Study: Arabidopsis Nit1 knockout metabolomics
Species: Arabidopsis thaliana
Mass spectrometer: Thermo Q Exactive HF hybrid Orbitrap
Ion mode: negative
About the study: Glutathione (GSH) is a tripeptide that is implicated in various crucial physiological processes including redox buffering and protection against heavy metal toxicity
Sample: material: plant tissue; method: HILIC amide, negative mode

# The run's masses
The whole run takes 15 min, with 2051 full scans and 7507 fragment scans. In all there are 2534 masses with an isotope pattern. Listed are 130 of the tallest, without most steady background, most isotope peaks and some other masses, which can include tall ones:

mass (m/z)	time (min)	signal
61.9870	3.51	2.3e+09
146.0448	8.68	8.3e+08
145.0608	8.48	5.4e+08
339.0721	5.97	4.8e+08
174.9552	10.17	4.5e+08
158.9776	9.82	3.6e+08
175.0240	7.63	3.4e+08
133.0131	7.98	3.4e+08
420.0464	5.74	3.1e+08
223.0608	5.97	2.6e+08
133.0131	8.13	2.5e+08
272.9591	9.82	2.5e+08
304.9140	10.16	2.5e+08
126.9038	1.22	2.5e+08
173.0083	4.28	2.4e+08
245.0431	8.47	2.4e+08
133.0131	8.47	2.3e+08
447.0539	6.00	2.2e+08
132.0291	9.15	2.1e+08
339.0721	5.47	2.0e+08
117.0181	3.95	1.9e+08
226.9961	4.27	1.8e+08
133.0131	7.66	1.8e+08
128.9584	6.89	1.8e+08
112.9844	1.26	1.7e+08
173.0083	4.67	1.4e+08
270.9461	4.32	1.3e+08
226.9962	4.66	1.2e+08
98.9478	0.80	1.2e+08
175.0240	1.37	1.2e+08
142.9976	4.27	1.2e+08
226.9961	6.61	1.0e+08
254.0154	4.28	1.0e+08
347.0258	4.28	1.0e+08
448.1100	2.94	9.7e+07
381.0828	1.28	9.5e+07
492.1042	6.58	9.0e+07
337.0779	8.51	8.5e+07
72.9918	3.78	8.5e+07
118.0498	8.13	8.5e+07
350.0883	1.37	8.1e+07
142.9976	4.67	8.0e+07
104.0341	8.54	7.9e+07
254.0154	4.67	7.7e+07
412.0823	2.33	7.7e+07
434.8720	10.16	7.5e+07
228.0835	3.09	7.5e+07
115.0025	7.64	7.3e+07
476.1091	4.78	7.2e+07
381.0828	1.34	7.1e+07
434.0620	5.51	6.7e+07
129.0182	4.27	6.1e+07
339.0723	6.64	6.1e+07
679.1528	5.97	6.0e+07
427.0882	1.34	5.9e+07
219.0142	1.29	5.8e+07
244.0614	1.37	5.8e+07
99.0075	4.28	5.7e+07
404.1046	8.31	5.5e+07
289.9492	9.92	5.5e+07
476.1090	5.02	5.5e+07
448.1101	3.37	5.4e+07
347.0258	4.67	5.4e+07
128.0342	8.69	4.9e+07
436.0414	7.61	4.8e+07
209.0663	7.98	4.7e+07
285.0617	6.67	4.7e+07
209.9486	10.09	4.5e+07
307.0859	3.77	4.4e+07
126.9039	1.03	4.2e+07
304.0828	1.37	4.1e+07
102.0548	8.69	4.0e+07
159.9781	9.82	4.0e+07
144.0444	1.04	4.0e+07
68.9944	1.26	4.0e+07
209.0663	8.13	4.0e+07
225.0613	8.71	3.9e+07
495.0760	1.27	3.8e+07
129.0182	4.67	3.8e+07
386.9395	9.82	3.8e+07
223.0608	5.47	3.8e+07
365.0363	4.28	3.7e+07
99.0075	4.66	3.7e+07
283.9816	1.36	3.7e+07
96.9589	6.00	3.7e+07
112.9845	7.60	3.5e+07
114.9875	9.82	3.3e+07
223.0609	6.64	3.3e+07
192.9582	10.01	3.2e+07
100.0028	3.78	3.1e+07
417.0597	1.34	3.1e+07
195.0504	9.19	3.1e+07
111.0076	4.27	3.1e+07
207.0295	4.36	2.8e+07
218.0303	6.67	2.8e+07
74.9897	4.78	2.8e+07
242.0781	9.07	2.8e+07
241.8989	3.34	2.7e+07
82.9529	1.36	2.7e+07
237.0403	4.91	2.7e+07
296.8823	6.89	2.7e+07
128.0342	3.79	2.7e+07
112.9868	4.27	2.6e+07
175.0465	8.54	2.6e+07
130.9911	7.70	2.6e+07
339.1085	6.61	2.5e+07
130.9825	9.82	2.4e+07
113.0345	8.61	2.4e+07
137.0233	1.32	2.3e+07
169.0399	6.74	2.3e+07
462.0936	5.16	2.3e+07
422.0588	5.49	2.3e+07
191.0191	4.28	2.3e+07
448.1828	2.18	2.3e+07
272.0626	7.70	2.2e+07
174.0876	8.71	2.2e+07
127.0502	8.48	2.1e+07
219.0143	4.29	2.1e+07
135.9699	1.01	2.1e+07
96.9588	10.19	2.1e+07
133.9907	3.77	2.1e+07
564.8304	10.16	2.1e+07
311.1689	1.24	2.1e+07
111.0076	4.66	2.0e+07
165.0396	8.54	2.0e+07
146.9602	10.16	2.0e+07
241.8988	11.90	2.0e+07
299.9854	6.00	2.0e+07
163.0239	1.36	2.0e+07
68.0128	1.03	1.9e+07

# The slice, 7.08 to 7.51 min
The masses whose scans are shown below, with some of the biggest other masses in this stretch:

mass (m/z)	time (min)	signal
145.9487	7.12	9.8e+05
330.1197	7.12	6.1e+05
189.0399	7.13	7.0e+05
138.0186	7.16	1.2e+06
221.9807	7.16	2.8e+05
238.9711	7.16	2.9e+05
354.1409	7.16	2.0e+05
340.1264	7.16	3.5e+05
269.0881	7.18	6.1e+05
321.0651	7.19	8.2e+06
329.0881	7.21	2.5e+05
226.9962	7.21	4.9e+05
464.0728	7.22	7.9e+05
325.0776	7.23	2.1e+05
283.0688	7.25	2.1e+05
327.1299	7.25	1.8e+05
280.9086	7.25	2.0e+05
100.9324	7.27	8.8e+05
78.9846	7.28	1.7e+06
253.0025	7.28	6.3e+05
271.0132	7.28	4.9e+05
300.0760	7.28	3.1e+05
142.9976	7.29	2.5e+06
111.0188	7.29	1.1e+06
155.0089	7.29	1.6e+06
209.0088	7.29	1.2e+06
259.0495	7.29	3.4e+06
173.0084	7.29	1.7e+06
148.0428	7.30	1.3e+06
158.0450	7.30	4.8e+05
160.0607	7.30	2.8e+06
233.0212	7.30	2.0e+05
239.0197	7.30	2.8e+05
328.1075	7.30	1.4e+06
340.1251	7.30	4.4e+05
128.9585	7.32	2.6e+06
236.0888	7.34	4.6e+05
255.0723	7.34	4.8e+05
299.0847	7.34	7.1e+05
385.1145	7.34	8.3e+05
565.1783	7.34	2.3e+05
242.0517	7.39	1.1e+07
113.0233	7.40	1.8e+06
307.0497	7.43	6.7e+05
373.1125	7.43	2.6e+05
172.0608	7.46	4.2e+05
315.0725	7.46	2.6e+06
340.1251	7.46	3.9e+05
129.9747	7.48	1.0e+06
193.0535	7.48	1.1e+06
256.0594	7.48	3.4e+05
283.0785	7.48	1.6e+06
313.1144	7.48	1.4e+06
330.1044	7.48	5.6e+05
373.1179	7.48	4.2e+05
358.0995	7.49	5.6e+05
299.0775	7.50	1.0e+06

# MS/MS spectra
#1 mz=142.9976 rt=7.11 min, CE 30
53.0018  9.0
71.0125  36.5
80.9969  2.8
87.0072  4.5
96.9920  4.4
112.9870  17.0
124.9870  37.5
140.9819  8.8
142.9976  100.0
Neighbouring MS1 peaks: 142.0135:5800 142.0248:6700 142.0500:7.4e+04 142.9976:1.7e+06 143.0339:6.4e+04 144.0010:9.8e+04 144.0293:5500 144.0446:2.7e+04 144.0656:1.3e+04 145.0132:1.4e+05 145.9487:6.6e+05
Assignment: Ion formula C5H3O5-; adduct and structure open.
Peak formulas, by exact mass:
m/z 53.0018 C3HO- loss of C2H2O4
m/z 71.0125 C3H3O2- loss of C2O3
m/z 80.9969 C4HO2- loss of CH2O3
m/z 87.0072 C3H3O3- loss of C2O2
m/z 96.9920 C4HO3- loss of CH2O2
m/z 112.9870 C4HO4- loss of CH2O
m/z 142.9976 C5H3O5- (precursor)

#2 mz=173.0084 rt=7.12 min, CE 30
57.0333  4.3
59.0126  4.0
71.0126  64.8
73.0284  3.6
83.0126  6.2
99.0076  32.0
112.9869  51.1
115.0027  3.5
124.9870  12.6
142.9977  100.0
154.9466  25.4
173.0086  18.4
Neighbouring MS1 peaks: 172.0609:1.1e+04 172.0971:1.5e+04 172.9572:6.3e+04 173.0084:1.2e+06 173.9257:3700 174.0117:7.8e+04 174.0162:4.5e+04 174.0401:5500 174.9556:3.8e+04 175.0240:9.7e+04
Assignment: Level 2: Dehydroascorbic acid | C6H6O6 | [M-H]- | O=C1OC(C(O)CO)C(=O)C1=O.
Peak formulas, by exact mass:
m/z 57.0333 C3H5O-
m/z 59.0126 C2H3O2- acetate or sugar cross-ring ion
m/z 71.0126 C3H3O2-
m/z 73.0284 C3H5O2- loss of C3O4
m/z 83.0126 C4H3O2- loss of C2H2O4
m/z 99.0076 C4H3O3- loss of C2H2O3
m/z 112.9869 C4HO4- from *C1OC(=O)C(=O)C1=O
m/z 115.0027 C4H3O4- loss of C2H2O2
m/z 142.9977 C5H3O5- loss of CH2O
m/z 173.0086 C6H5O6- (precursor)

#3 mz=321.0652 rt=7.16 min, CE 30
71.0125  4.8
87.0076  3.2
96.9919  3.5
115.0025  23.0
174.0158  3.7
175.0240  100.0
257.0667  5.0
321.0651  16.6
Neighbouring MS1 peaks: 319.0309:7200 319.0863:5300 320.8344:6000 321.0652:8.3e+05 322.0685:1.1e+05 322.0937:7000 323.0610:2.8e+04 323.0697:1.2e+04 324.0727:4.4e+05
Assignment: Ranked ion formulas (unconfirmed): C12H17O8S- 0.88; C13H13N4O4S- 0.09. Top candidate: [M-H]- of C12H18O8S. If C12H17O8S-: fragment formulas: 175.0240 C6H7O6-, 115.0025 C4H3O4-, 71.0125 C3H3O2-.

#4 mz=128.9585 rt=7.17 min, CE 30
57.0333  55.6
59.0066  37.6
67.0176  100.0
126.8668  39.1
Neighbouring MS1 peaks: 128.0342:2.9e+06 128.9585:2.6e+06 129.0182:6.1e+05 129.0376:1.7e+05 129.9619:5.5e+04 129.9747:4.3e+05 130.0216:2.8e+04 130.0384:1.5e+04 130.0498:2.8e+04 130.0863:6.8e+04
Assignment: Tentative composition C3HN2S2-. Much of the strong signal is not assigned to this ion.

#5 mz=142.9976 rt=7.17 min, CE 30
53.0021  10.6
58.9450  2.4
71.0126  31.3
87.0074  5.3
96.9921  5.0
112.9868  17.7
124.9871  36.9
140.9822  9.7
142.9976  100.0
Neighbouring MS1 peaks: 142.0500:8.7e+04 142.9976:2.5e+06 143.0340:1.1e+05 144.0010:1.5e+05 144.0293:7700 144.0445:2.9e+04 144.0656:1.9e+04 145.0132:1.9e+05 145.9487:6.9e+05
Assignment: Ion formula C5H3O5-; adduct and structure open.
Peak formulas, by exact mass:
m/z 53.0021 C3HO- loss of C2H2O4
m/z 71.0126 C3H3O2- loss of C2O3
m/z 87.0074 C3H3O3- loss of C2O2
m/z 96.9921 C4HO3- loss of CH2O2
m/z 112.9868 C4HO4- loss of CH2O
m/z 142.9976 C5H3O5- (precursor)

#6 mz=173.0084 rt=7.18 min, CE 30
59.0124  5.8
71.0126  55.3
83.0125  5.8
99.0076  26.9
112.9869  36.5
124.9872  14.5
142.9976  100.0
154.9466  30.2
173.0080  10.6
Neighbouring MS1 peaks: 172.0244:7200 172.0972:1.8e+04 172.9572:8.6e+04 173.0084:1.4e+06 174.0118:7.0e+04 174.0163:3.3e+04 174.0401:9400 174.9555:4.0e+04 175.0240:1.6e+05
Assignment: Level 2: Dehydroascorbic acid | C6H6O6 | [M-H]- | O=C1OC(C(O)CO)C(=O)C1=O.
Peak formulas, by exact mass:
m/z 59.0124 C2H3O2- acetate or sugar cross-ring ion
m/z 71.0126 C3H3O2-
m/z 83.0125 C4H3O2- loss of C2H2O4
m/z 99.0076 C4H3O3- loss of C2H2O3
m/z 112.9869 C4HO4- from *C1OC(=O)C(=O)C1=O
m/z 142.9976 C5H3O5- loss of CH2O
m/z 173.0080 C6H5O6- (precursor)

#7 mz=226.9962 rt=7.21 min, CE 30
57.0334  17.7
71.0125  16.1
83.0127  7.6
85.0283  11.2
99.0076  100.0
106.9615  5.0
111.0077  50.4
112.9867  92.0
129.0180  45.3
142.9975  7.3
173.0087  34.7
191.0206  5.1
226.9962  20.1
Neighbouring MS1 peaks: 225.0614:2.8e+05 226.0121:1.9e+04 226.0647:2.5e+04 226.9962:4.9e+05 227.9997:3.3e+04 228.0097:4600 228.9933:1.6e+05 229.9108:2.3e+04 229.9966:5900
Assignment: C6H8ClO7-; most likely C6H9ClO7 as [M-H]-. No structure assigned.
Candidates, with the chance of each:
0.08 O=C1OC(C(O)CO)C2(O)OC12O as [M+Cl]-
0.07 5-[(1S)-1,2-dihydroxyethyl]-4-hydroperoxyoxolane-2,3-dione, O=C1OC(C(O)CO)C(OO)C1=O as [M+Cl]-
0.06 5-[(1S)-1,2-dihydroxyethyl]-3,3-dihydroxyoxolane-2,4-dione, O=C1OC(C(O)CO)C(=O)C1(O)O as [M+Cl]-
0.04 O=C(O)C(O)C(O)C(Cl)C(O)C(=O)O as [M-H]- (in silico)
0.75 none of these
Peak formulas, by exact mass:
m/z 57.0334 C3H5O-
m/z 71.0125 C3H3O2-
m/z 83.0127 C4H3O2-
m/z 85.0283 C4H5O2-
m/z 99.0076 C4H3O3-
m/z 111.0077 C5H3O3-
m/z 112.9867 C4HO4-
m/z 129.0180 C5H5O4- loss of CH3ClO3
m/z 142.9975 C5H3O5-
m/z 173.0087 C6H5O6-
m/z 226.9962 C6H8ClO7- (precursor)

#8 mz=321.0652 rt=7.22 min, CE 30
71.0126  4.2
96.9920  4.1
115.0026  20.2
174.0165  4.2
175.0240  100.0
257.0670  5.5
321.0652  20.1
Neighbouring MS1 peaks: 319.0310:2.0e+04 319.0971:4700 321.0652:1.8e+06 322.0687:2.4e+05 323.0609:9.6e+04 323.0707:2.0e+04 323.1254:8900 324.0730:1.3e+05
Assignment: Ranked ion formulas (unconfirmed): C12H17O8S- 0.88. Top candidate: [M-H]- of C12H18O8S. If C12H17O8S-: fragments: 175.0240 C6H7O6-, 115.0026 C4H3O4-, 96.9920 C4HO3-, 71.0126 C3H3O2-.

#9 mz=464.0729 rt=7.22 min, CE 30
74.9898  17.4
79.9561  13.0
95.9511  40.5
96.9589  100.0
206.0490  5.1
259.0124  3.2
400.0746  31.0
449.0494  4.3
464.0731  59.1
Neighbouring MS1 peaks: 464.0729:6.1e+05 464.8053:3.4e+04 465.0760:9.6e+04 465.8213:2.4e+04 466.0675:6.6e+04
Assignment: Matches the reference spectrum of (Methylsulfinyl)hexyl glucosinolate. Formula C14H27NO10S3, ion [M-H]-, structure C[S+]([O-])CCCCCCC(=NOS(=O)(=O)O)SC1OC(CO)C(O)C(O)C1O.
Peak formulas, by exact mass:
m/z 74.9898 C2H3OS-
m/z 96.9589 HO4S- hydrogen sulfate
m/z 464.0731 C14H26NO10S3- (precursor)

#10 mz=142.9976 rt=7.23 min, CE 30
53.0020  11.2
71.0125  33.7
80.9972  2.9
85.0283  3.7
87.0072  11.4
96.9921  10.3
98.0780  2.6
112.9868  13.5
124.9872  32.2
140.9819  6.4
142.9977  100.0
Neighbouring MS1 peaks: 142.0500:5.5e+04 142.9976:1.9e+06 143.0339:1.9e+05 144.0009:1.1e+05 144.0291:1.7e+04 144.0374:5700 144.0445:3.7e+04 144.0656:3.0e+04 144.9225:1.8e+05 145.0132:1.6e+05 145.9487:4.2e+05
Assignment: Ion formula C5H3O5-; adduct and structure open.
Peak formulas, by exact mass:
m/z 53.0020 C3HO- loss of C2H2O4
m/z 71.0125 C3H3O2- loss of C2O3
m/z 80.9972 C4HO2- loss of CH2O3
m/z 87.0072 C3H3O3- loss of C2O2
m/z 96.9921 C4HO3- loss of CH2O2
m/z 112.9868 C4HO4- loss of CH2O
m/z 142.9977 C5H3O5- (precursor)

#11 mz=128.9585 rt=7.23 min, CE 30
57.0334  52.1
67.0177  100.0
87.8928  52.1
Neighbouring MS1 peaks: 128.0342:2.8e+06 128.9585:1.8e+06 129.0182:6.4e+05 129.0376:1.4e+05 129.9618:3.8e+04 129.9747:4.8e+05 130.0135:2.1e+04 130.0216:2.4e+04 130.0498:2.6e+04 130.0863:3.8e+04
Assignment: Tentative composition C3HN2S2-. Much of the strong signal is not assigned to this ion.

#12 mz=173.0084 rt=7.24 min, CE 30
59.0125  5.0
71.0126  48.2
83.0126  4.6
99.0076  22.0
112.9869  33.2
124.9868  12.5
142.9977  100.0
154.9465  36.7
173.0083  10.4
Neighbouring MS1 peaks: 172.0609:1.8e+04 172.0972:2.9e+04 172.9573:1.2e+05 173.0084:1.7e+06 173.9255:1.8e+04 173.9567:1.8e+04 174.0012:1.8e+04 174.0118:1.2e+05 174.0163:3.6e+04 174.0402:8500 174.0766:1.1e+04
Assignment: Dehydroascorbic acid, C6H6O6, [M-H]-, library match (level 2). SMILES C(O)(CO)C1OC(=O)C(=O)C1=O.
Peak formulas, by exact mass:
m/z 71.0126 C3H3O2-
m/z 83.0126 C4H3O2- loss of C2H2O4
m/z 99.0076 C4H3O3- loss of C2H2O3
m/z 112.9869 C4HO4- from *C1OC(=O)C(=O)C1=O
m/z 142.9977 C5H3O5- loss of CH2O
m/z 173.0083 C6H5O6- (precursor)

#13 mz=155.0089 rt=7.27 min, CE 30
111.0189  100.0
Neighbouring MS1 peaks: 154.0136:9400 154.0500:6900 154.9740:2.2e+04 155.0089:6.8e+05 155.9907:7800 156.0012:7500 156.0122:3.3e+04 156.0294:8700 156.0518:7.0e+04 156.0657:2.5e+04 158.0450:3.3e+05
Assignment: [M-H]- of C5H4N2O4; best candidate, uncertain: Orotic acid, O=C(O)c1cc(O)nc(O)n1. A better scan would help confirm this.
Candidates for C5H4N2O4 [M-H]-, with the chance of each:
0.53 Orotic acid, O=C(O)c1cc(O)nc(O)n1
0.47 none of these
Peak formulas, by exact mass:
m/z 111.0189 C4H3N2O2- loss of CO2

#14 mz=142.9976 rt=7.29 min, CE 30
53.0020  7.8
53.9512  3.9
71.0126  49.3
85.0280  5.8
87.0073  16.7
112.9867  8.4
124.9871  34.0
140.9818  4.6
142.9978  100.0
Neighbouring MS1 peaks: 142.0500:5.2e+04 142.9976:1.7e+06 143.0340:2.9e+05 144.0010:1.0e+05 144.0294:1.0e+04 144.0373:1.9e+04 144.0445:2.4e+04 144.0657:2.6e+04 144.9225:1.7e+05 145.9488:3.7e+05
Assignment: Ion formula C5H3O5-; adduct and structure open.
Peak formulas, by exact mass:
m/z 53.0020 C3HO- loss of C2H2O4
m/z 71.0126 C3H3O2- loss of C2O3
m/z 87.0073 C3H3O3- loss of C2O2
m/z 112.9867 C4HO4- loss of CH2O
m/z 142.9978 C5H3O5- (precursor)

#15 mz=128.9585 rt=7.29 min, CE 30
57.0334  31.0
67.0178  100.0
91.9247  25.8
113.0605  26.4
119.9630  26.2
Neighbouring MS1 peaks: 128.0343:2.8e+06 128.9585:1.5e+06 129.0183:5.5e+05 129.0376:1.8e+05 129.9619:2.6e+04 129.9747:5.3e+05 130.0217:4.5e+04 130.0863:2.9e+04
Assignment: Tentative composition C3HN2S2-. Much of the strong signal is not assigned to this ion.

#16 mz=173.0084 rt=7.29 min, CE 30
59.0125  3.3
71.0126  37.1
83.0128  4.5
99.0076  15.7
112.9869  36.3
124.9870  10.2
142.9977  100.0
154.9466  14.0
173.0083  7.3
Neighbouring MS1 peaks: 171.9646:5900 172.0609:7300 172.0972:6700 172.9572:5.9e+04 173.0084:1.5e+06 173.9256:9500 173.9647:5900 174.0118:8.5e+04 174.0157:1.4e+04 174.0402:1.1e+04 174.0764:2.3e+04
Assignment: Neutral formula C6H6O6 ([M-H]-); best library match Dehydroascorbic acid, SMILES O=C1OC(C(O)CO)C(=O)C1=O.
Peak formulas, by exact mass:
m/z 59.0125 C2H3O2- acetate or sugar cross-ring ion
m/z 71.0126 C3H3O2-
m/z 83.0128 C4H3O2- loss of C2H2O4
m/z 99.0076 C4H3O3- loss of C2H2O3
m/z 112.9869 C4HO4- from *C1OC(=O)C(=O)C1=O
m/z 142.9977 C5H3O5- loss of CH2O
m/z 173.0083 C6H5O6- (precursor)

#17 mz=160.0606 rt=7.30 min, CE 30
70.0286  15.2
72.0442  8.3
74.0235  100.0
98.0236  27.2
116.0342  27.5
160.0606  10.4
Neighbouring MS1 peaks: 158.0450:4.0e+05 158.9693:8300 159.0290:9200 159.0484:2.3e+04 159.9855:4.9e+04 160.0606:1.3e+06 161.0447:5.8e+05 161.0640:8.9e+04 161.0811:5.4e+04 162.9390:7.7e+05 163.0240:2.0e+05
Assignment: C6H11NO4, [M-H]-, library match (level 2). SMILES O=C(O)C(N=C(C)O)C(C)O.
Peak formulas, by exact mass:
m/z 70.0286 C3H4NO- loss of C3H6O3
m/z 72.0442 C3H6NO- loss of C3H4O3
m/z 74.0235 C2H4NO2- glycinate
m/z 98.0236 C4H4NO2- loss of C2H6O2
m/z 116.0342 C4H6NO3- loss of C2H4O
m/z 160.0606 C6H10NO4- (precursor)

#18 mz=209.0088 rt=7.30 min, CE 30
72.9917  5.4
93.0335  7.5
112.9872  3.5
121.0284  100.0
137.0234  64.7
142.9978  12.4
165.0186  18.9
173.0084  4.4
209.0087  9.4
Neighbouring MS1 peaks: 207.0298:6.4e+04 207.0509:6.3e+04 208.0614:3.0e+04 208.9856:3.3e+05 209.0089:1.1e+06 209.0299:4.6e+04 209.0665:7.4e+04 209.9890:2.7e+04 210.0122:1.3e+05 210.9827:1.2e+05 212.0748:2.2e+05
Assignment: C9H5O6-; most likely C9H6O6 as [M-H]-. No structure assigned.
Candidates for C9H6O6 [M-H]-, with the chance of each:
0.17 Trimesic acid, O=C(O)c1cc(C(=O)O)cc(C(=O)O)c1
0.10 1,2,4-Benzenetricarboxylic acid, O=C(O)c1ccc(C(=O)O)c(C(=O)O)c1
0.07 5-[(E)-2-carboxyethenyl]-6-oxopyran-2-carboxylic acid, O=C(O)C=Cc1ccc(C(=O)O)oc1=O
0.05 Hemimellitic acid, O=C(O)c1cccc(C(=O)O)c1C(=O)O
0.61 none of these
Peak formulas, by exact mass:
m/z 72.9917 C2HO3-
m/z 93.0335 C6H5O-
m/z 121.0284 C7H5O2- loss of C2O4
m/z 137.0234 C7H5O3- loss of C2O3
m/z 142.9978 C5H3O5- loss of C4H2O
m/z 165.0186 C8H5O4- loss of CO2
m/z 209.0087 C9H5O6- (precursor)

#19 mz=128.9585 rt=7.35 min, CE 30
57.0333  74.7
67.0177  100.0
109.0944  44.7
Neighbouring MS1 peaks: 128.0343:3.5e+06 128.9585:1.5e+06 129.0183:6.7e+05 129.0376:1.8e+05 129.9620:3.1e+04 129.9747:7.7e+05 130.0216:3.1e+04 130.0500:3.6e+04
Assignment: Tentative composition C3HN2S2-.

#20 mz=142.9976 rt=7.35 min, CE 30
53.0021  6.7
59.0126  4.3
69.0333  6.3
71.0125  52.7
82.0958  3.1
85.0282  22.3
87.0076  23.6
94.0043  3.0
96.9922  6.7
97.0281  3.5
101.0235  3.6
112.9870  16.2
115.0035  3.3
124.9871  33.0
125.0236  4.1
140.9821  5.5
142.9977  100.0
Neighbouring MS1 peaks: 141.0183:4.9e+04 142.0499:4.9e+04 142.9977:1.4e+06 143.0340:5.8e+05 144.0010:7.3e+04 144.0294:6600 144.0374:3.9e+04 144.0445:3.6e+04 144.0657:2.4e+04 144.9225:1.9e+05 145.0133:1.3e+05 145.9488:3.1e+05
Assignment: Ion formula C5H3O5-; adduct and structure open.
Peak formulas, by exact mass:
m/z 53.0021 C3HO- loss of C2H2O4
m/z 59.0126 C2H3O2- loss of C3O3
m/z 71.0125 C3H3O2- loss of C2O3
m/z 87.0076 C3H3O3- loss of C2O2
m/z 96.9922 C4HO3- loss of CH2O2
m/z 112.9870 C4HO4- loss of CH2O
m/z 115.0035 C4H3O4- loss of CO
m/z 142.9977 C5H3O5- (precursor)

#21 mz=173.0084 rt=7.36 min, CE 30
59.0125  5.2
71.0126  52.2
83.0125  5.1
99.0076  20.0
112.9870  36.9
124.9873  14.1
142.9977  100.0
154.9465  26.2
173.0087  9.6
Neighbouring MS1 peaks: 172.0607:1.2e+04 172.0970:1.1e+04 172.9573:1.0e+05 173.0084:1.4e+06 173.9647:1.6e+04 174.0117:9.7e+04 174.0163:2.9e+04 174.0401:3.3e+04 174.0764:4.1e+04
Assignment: [M-H]- of Dehydroascorbic acid (C6H6O6); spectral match. O=C1OC(C(O)CO)C(=O)C1=O.
Peak formulas, by exact mass:
m/z 59.0125 C2H3O2- acetate or sugar cross-ring ion
m/z 71.0126 C3H3O2-
m/z 83.0125 C4H3O2- loss of C2H2O4
m/z 99.0076 C4H3O3- loss of C2H2O3
m/z 112.9870 C4HO4- from *C1OC(=O)C(=O)C1=O
m/z 142.9977 C5H3O5- loss of CH2O
m/z 173.0087 C6H5O6- (precursor)

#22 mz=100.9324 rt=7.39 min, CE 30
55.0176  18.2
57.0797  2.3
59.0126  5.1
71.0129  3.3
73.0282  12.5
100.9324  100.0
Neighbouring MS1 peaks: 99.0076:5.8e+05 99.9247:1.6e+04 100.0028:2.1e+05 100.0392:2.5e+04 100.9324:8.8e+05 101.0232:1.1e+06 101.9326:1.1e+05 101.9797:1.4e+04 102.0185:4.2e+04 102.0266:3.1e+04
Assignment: No confident match or formula. The spectrum may be mixed.

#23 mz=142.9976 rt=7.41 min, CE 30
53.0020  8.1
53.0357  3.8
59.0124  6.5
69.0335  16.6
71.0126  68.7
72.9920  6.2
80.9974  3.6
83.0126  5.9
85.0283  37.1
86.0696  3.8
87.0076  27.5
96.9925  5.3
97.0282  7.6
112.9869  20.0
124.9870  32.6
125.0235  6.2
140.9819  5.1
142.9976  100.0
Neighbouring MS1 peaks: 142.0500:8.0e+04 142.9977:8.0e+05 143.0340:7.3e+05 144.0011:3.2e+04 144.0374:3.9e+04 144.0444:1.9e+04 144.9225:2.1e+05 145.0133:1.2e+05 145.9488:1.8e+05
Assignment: Ion formula C5H3O5-; adduct and structure open.
Peak formulas, by exact mass:
m/z 53.0020 C3HO- loss of C2H2O4
m/z 59.0124 C2H3O2- loss of C3O3
m/z 71.0126 C3H3O2- loss of C2O3
m/z 72.9920 C2HO3- loss of C3H2O2
m/z 80.9974 C4HO2- loss of CH2O3
m/z 87.0076 C3H3O3- loss of C2O2
m/z 96.9925 C4HO3- loss of CH2O2
m/z 112.9869 C4HO4- loss of CH2O
m/z 142.9976 C5H3O5- (precursor)

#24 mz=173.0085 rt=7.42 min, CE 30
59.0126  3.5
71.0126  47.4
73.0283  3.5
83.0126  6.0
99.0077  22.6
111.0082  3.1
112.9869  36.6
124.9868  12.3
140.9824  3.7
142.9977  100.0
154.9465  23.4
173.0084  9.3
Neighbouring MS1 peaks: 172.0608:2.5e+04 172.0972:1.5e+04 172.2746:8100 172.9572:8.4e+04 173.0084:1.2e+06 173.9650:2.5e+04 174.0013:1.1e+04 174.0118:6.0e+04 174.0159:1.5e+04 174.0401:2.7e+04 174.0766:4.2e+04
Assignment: Level 2: Dehydroascorbic acid | C6H6O6 | [M-H]- | O=C1OC(C(O)CO)C(=O)C1=O.
Peak formulas, by exact mass:
m/z 59.0126 C2H3O2- acetate or sugar cross-ring ion
m/z 71.0126 C3H3O2-
m/z 73.0283 C3H5O2- loss of C3O4
m/z 83.0126 C4H3O2- loss of C2H2O4
m/z 99.0077 C4H3O3- loss of C2H2O3
m/z 111.0082 C5H3O3- loss of CH2O3
m/z 112.9869 C4HO4- from *C1OC(=O)C(=O)C1=O
m/z 142.9977 C5H3O5- loss of CH2O
m/z 173.0084 C6H5O6- (precursor)

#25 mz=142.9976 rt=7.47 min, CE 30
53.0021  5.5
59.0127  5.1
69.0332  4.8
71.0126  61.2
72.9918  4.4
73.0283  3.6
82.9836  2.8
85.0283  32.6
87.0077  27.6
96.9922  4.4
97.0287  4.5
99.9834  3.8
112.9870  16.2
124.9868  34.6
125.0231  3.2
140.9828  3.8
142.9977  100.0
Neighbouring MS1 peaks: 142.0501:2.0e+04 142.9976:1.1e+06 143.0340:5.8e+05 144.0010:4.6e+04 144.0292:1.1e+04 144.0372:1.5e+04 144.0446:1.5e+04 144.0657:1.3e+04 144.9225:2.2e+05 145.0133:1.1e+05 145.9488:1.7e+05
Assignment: Ion formula C5H3O5-; adduct and structure open.
Peak formulas, by exact mass:
m/z 53.0021 C3HO- loss of C2H2O4
m/z 59.0127 C2H3O2- loss of C3O3
m/z 71.0126 C3H3O2- loss of C2O3
m/z 72.9918 C2HO3- loss of C3H2O2
m/z 87.0077 C3H3O3- loss of C2O2
m/z 96.9922 C4HO3- loss of CH2O2
m/z 112.9870 C4HO4- loss of CH2O
m/z 142.9977 C5H3O5- (precursor)

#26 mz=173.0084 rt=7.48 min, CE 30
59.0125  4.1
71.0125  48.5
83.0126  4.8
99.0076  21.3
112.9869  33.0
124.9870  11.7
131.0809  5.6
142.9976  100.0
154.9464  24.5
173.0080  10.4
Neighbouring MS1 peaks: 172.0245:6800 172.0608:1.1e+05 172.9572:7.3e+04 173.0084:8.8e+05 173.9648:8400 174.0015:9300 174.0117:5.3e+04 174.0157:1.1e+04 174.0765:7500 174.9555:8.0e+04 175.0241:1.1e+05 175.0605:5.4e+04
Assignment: [M-H]-, C6H6O6, O=C1OC(C(O)CO)C(=O)C1=O, Dehydroascorbic acid [level 2].
Peak formulas, by exact mass:
m/z 59.0125 C2H3O2- acetate or sugar cross-ring ion
m/z 71.0125 C3H3O2-
m/z 83.0126 C4H3O2- loss of C2H2O4
m/z 99.0076 C4H3O3- loss of C2H2O3
m/z 112.9869 C4HO4- from *C1OC(=O)C(=O)C1=O
m/z 142.9976 C5H3O5- loss of CH2O
m/z 173.0080 C6H5O6- (precursor)

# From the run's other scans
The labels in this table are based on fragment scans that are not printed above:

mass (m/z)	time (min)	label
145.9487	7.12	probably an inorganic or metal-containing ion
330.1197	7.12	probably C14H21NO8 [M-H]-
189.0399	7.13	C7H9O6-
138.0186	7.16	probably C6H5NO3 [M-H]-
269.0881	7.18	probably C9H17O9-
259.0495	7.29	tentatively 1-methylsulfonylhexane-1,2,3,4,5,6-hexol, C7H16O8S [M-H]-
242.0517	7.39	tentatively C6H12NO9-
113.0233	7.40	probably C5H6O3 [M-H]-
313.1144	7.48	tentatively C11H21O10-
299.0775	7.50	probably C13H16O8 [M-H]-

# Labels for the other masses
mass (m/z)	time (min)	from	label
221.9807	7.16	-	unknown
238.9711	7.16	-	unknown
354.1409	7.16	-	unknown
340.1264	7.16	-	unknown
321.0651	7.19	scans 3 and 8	unknown
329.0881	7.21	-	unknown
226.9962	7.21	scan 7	probably C6H9ClO7 [M-H]-
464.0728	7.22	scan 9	putatively (Methylsulfinyl)hexyl glucosinolate, C14H27NO10S3 [M-H]-
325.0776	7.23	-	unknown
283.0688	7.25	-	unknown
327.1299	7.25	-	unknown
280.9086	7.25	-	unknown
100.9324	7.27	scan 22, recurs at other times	unknown (perhaps background, or a peak's tail)
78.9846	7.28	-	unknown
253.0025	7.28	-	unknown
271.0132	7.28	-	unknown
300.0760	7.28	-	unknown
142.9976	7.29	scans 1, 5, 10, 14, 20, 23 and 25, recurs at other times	C5H3O5- (perhaps background, or a peak's tail)
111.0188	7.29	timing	probably an in-source fragment of the molecule that gives 155.0089 (tentatively Orotic acid)
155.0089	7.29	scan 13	tentatively Orotic acid, C5H4N2O4 [M-H]-
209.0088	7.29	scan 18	probably C9H6O6 [M-H]-
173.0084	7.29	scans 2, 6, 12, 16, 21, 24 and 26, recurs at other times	putatively Dehydroascorbic acid, C6H6O6 [M-H]- (perhaps background, or a peak's tail)
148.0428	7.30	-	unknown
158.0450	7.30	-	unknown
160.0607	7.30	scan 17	putatively CC(O)=NC(C(=O)O)C(C)O, C6H11NO4 [M-H]-
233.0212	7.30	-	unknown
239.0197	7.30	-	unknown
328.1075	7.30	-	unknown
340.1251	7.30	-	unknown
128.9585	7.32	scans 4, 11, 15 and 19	tentatively C3HN2S2- (the spectrum may be mixed)
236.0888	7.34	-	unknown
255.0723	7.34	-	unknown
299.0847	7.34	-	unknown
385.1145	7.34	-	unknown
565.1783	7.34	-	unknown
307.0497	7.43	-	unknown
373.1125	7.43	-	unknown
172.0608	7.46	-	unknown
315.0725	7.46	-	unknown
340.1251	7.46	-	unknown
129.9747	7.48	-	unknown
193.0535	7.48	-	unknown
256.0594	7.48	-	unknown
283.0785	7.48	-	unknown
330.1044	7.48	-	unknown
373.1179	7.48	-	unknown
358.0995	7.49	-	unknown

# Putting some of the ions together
- At 7.29 min, 2 masses probably come from one molecule, tentatively Orotic acid (C5H4N2O4): 155.0089 [M-H]- and 111.0188 fragment.